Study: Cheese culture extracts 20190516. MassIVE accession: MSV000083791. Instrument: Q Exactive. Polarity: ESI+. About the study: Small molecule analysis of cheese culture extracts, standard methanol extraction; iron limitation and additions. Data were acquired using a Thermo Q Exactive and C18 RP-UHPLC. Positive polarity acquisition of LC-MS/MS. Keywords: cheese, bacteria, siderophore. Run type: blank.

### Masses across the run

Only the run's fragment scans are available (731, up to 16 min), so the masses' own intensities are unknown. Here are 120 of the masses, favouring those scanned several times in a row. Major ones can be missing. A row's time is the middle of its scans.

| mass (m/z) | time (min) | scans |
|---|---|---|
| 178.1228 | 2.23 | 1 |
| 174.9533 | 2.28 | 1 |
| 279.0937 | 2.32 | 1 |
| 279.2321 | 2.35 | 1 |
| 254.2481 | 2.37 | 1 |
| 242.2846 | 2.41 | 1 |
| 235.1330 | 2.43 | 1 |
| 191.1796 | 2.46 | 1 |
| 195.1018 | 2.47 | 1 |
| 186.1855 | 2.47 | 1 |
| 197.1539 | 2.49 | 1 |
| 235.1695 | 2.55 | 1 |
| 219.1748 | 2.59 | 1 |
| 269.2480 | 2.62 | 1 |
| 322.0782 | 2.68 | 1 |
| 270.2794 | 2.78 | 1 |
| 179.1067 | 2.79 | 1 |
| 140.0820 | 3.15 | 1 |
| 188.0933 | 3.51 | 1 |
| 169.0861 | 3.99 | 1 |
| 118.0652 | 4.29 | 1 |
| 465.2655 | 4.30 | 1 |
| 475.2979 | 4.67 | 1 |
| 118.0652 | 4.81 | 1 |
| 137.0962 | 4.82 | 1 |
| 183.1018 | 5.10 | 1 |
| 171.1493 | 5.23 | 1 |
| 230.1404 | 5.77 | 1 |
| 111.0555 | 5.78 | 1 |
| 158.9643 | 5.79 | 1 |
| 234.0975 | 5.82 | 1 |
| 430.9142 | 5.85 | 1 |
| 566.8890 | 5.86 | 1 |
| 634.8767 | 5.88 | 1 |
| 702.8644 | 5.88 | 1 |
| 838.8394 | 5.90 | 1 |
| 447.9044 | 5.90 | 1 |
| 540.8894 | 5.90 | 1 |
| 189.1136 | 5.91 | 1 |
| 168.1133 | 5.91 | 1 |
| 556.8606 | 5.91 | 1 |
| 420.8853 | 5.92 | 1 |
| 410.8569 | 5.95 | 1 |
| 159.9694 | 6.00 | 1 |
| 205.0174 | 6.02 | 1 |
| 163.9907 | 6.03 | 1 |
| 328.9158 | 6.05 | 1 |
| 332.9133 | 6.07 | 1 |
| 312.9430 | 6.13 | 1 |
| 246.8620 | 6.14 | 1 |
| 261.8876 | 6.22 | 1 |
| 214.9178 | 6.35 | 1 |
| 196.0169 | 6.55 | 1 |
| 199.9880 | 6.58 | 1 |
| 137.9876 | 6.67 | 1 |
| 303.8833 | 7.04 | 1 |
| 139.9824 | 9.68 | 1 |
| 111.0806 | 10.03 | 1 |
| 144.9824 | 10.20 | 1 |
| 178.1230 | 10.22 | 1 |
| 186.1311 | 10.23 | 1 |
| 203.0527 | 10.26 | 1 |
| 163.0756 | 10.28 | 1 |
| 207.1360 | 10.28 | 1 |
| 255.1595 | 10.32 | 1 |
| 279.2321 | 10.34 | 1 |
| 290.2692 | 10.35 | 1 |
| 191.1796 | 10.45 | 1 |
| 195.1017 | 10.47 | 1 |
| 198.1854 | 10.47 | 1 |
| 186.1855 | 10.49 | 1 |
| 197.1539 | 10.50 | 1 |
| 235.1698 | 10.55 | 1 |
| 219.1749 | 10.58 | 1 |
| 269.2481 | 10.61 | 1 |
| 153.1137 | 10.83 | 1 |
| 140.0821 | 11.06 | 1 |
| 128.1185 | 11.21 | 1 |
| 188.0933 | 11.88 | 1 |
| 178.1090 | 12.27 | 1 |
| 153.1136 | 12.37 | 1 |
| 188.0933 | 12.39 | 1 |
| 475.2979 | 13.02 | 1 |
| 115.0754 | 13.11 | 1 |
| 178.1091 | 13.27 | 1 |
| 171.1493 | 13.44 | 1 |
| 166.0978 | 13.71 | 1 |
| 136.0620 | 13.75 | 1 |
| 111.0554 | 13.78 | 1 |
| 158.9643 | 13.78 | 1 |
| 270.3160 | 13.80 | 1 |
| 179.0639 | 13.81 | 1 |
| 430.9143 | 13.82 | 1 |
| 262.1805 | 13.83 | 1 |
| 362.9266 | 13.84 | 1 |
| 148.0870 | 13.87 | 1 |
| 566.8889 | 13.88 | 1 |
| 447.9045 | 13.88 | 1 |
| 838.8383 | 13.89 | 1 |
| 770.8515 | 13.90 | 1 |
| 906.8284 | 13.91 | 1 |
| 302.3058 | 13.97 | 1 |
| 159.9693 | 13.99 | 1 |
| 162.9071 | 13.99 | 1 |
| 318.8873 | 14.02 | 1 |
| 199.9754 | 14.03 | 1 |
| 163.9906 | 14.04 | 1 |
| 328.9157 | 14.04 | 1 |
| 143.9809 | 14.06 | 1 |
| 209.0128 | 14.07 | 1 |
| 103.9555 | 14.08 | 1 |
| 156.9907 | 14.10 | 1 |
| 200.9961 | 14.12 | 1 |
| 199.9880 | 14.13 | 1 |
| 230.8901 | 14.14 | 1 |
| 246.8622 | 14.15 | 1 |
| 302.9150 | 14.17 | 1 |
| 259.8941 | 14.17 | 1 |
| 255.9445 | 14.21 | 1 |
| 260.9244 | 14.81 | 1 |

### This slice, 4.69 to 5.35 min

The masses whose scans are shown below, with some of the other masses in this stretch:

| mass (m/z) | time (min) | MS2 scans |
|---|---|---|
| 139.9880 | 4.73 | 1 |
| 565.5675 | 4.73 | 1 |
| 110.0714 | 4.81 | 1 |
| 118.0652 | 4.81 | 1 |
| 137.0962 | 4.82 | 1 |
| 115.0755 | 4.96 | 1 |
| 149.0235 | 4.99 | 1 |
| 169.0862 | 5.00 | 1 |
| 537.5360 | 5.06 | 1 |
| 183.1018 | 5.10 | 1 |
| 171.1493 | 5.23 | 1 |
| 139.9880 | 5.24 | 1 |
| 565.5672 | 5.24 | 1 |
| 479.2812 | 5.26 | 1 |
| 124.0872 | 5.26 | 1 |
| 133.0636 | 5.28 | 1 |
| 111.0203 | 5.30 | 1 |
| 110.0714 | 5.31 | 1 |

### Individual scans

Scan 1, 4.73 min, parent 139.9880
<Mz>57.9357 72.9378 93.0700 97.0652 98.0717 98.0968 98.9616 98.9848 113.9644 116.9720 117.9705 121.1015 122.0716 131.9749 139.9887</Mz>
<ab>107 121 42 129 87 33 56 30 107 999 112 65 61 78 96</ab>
Likely inorganic or metal-containing ion. Confidence 0.80.

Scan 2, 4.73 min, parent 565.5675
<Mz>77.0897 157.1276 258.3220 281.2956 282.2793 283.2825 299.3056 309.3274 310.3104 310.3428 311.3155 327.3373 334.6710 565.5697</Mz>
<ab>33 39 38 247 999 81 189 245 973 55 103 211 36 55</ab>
Tentatively N-[2-(hexadecanoylamino)ethyl]octadecanamide, CCCCCCCCCCCCCCCCCC(=O)NCCNC(=O)CCCCCCCCCCCCCCC or a related isomer (C36H72N2O2, [M+H]+). Confidence 0.52.
Chance of each structure for C36H72N2O2 [M+H]+:
- N-[2-(hexadecanoylamino)ethyl]octadecanamide, CCCCCCCCCCCCCCCCCC(=O)NCCNC(=O)CCCCCCCCCCCCCCC (43%)
- not listed (57%)
Assigned peaks:
- m/z 565.5697 precursor
- m/z 327.3373 C20H43N2O+
- m/z 310.3104 C20H40NO+
- m/z 309.3274 C20H41N2+
- m/z 299.3056 C18H39N2O+
- m/z 282.2793 C18H36NO+
- m/z 281.2956 C18H37N2+

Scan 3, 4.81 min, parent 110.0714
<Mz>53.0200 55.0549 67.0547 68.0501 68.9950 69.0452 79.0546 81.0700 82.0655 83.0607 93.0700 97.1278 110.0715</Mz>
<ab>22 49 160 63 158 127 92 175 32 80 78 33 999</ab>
Ion formula C5H8N3+; adduct and structure open.

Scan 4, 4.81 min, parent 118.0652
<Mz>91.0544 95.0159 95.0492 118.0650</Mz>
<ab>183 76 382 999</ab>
Ion formula C8H8N+; adduct and structure open.

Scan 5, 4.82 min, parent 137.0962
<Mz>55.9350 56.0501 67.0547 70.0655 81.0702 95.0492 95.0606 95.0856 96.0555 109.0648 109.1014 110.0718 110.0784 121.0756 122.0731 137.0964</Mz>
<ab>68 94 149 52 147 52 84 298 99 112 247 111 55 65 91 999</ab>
Precursor loses CO to 109.1014, C2H4 to 109.0648, C2H2O to 95.0856, C3H6 to 95.0492. Small ions: 110.0718 C5H8N3+, 109.1014 C8H13+, 109.0648 C7H9O+, 96.0555 C4H6N3+, 95.0856 C7H11+, 95.0606 C5H7N2+, 95.0492 C6H7O+, 81.0702 C6H9+, 70.0655 C4H8N+, 67.0547 C5H7+.

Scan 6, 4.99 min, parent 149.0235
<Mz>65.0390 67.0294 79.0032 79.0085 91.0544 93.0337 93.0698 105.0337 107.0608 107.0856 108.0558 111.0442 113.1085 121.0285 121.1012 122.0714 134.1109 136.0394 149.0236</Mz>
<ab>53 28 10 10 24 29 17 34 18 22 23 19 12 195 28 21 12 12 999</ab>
Ion formula C8H5O3+; adduct and structure open. Confidence 1.00.
Assigned peaks:
- m/z 149.0236 precursor
- m/z 121.0285 C7H5O2+ loss of CO
- m/z 105.0337 C7H5O+ loss of CO2
- m/z 93.0337 C6H5O+ loss of C2O2
- m/z 65.0390 C5H5+ loss of C3O3

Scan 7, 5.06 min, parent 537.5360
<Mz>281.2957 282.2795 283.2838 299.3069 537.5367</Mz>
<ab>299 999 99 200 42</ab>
Tentatively N-[2-(hexadecanoylamino)ethyl]hexadecanamide, CCCCCCCCCCCCCCCC(=O)NCCNC(=O)CCCCCCCCCCCCCCC or a related isomer (C34H68N2O2, [M+H]+). Confidence 0.51. Likely class: Fatty Acyls.
Chance of each structure for C34H68N2O2 [M+H]+:
- N-[2-(hexadecanoylamino)ethyl]hexadecanamide, CCCCCCCCCCCCCCCC(=O)NCCNC(=O)CCCCCCCCCCCCCCC (40%)
- not listed (60%)
Assigned peaks:
- m/z 537.5367 precursor
- m/z 299.3069 C18H39N2O+
- m/z 282.2795 C18H36NO+
- m/z 281.2957 C18H37N2+

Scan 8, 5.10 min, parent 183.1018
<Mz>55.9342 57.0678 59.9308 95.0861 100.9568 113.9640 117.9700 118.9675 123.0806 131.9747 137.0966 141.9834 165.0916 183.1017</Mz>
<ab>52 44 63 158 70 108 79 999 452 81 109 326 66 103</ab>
Ion formula C10H15O3+; adduct and structure open. Some main peaks are unassigned, so the spectrum may be mixed.

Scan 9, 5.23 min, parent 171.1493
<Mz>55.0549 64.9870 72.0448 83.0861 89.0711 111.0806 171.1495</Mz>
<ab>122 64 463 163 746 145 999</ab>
Likely formula C9H18N2O ([M+H]+, ion C9H19N2O+). Confidence 0.89.
Chance of each structure for C9H18N2O [M+H]+:
- 3-Cyclohexyl-1,1-dimethylurea, CN(C)C(=O)NC1CCCCC1 (14%)
- not listed (86%)
Assigned peaks:
- m/z 171.1495 precursor
- m/z 111.0806 C7H11O+ loss of C2H8N2
- m/z 89.0711 C3H9N2O+ loss of C6H10
- m/z 83.0861 C6H11+ loss of C3H8N2O
- m/z 72.0448 C3H6NO+ loss of C6H13N
- m/z 55.0549 C4H7+ loss of C5H12N2O

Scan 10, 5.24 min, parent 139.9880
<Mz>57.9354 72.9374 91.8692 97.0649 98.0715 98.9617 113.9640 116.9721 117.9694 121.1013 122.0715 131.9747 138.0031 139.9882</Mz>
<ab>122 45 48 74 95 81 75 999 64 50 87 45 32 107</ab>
Likely inorganic or metal-containing ion. Confidence 0.65.

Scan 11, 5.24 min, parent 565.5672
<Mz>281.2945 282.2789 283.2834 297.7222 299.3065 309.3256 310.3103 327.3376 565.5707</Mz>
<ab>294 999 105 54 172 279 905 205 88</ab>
Tentatively N-[2-(hexadecanoylamino)ethyl]octadecanamide, CCCCCCCCCCCCCCCCCC(=O)NCCNC(=O)CCCCCCCCCCCCCCC or a related isomer (C36H72N2O2, [M+H]+). Confidence 0.52.
Chance of each structure for C36H72N2O2 [M+H]+:
- N-[2-(hexadecanoylamino)ethyl]octadecanamide, CCCCCCCCCCCCCCCCCC(=O)NCCNC(=O)CCCCCCCCCCCCCCC (43%)
- not listed (57%)
Assigned peaks:
- m/z 565.5707 precursor
- m/z 327.3376 C20H43N2O+
- m/z 310.3103 C20H40NO+
- m/z 299.3065 C18H39N2O+
- m/z 282.2789 C18H36NO+

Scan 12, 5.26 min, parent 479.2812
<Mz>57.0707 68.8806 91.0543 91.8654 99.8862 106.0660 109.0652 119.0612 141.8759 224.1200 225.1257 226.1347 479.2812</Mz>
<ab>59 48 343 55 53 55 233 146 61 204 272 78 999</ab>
Ion formula C31H35N4O+; adduct and structure open. Confidence 0.96.
Assigned peaks:
- m/z 479.2812 precursor
- m/z 226.1347 C14H16N3+
- m/z 225.1257 C14H15N3+•
- m/z 224.1200 C16H16O+•
- m/z 119.0612 C7H7N2+
- m/z 109.0652 C7H9O+
- m/z 106.0660 C7H8N+
- m/z 91.0543 C7H7+
- m/z 57.0707 C4H9+

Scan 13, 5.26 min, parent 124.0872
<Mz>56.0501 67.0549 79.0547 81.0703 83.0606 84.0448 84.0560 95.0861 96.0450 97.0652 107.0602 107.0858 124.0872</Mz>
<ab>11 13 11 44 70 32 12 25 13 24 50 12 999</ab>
Ion formula C6H10N3+; adduct and structure open.

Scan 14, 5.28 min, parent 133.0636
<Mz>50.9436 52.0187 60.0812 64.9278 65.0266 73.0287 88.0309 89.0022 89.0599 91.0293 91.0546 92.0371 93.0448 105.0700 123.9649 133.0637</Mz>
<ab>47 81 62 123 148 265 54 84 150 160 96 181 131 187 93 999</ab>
Small ions: 105.0700 C8H9+, 93.0448 C5H5N2+, 91.0546 C7H7+, 91.0293 C5H3N2+.

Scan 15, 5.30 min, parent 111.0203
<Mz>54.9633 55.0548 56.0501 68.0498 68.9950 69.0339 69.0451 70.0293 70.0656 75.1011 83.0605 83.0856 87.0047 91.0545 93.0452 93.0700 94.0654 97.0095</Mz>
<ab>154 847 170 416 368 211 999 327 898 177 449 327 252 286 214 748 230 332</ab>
Unassigned.

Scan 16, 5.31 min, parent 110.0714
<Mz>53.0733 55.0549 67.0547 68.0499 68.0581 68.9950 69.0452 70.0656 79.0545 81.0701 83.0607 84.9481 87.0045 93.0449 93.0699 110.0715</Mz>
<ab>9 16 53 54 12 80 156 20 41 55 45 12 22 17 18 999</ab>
Ion formula C5H8N3+; adduct and structure open. Confidence 1.00.
Assigned peaks:
- m/z 110.0715 precursor
- m/z 93.0449 C5H5N2+ loss of NH3
- m/z 83.0607 C4H7N2+ loss of HCN
- m/z 70.0656 C4H8N+ loss of CN2
- m/z 69.0452 C3H5N2+ loss of C2H3N
- m/z 68.0499 C4H6N+ loss of CH2N2
- m/z 55.0549 C4H7+ loss of CHN3

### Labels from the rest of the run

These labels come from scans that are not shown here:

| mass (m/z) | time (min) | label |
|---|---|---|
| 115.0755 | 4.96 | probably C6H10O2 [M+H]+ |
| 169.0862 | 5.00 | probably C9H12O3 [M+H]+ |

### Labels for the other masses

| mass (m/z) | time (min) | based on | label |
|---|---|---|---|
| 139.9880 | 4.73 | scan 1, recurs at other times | probably an inorganic or metal-containing ion (perhaps background, or a peak's tail) |
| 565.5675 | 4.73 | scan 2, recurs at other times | tentatively N-[2-(hexadecanoylamino)ethyl]octadecanamide or an isomer, C36H72N2O2 [M+H]+, usually a lab contaminant (perhaps background, or a peak's tail) |
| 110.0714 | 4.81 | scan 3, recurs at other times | probably C5H8N3+ (perhaps background, or a peak's tail) |
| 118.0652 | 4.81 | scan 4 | probably C8H8N+ |
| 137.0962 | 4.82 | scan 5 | unlabelled |
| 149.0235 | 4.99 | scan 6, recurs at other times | C8H5O3+ (perhaps background, or a peak's tail) |
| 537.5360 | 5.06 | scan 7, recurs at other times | tentatively N-[2-(hexadecanoylamino)ethyl]hexadecanamide or an isomer, C34H68N2O2 [M+H]+, usually a lab contaminant (perhaps background, or a peak's tail) |
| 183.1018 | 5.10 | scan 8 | probably C10H15O3+ (the spectrum may be mixed) |
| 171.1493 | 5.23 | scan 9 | probably C9H18N2O [M+H]+ |
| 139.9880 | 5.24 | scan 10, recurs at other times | probably an inorganic or metal-containing ion (perhaps background, or a peak's tail) |
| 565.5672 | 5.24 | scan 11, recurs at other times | tentatively N-[2-(hexadecanoylamino)ethyl]octadecanamide or an isomer, C36H72N2O2 [M+H]+, usually a lab contaminant (perhaps background, or a peak's tail) |
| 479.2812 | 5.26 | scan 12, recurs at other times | C31H35N4O+ (perhaps background, or a peak's tail) |
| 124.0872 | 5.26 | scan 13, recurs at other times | probably C6H10N3+ (perhaps background, or a peak's tail) |
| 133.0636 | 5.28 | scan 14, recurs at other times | unlabelled (perhaps background, or a peak's tail) |
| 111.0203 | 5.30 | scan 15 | unlabelled |
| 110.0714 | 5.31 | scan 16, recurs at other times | C5H8N3+ (perhaps background, or a peak's tail) |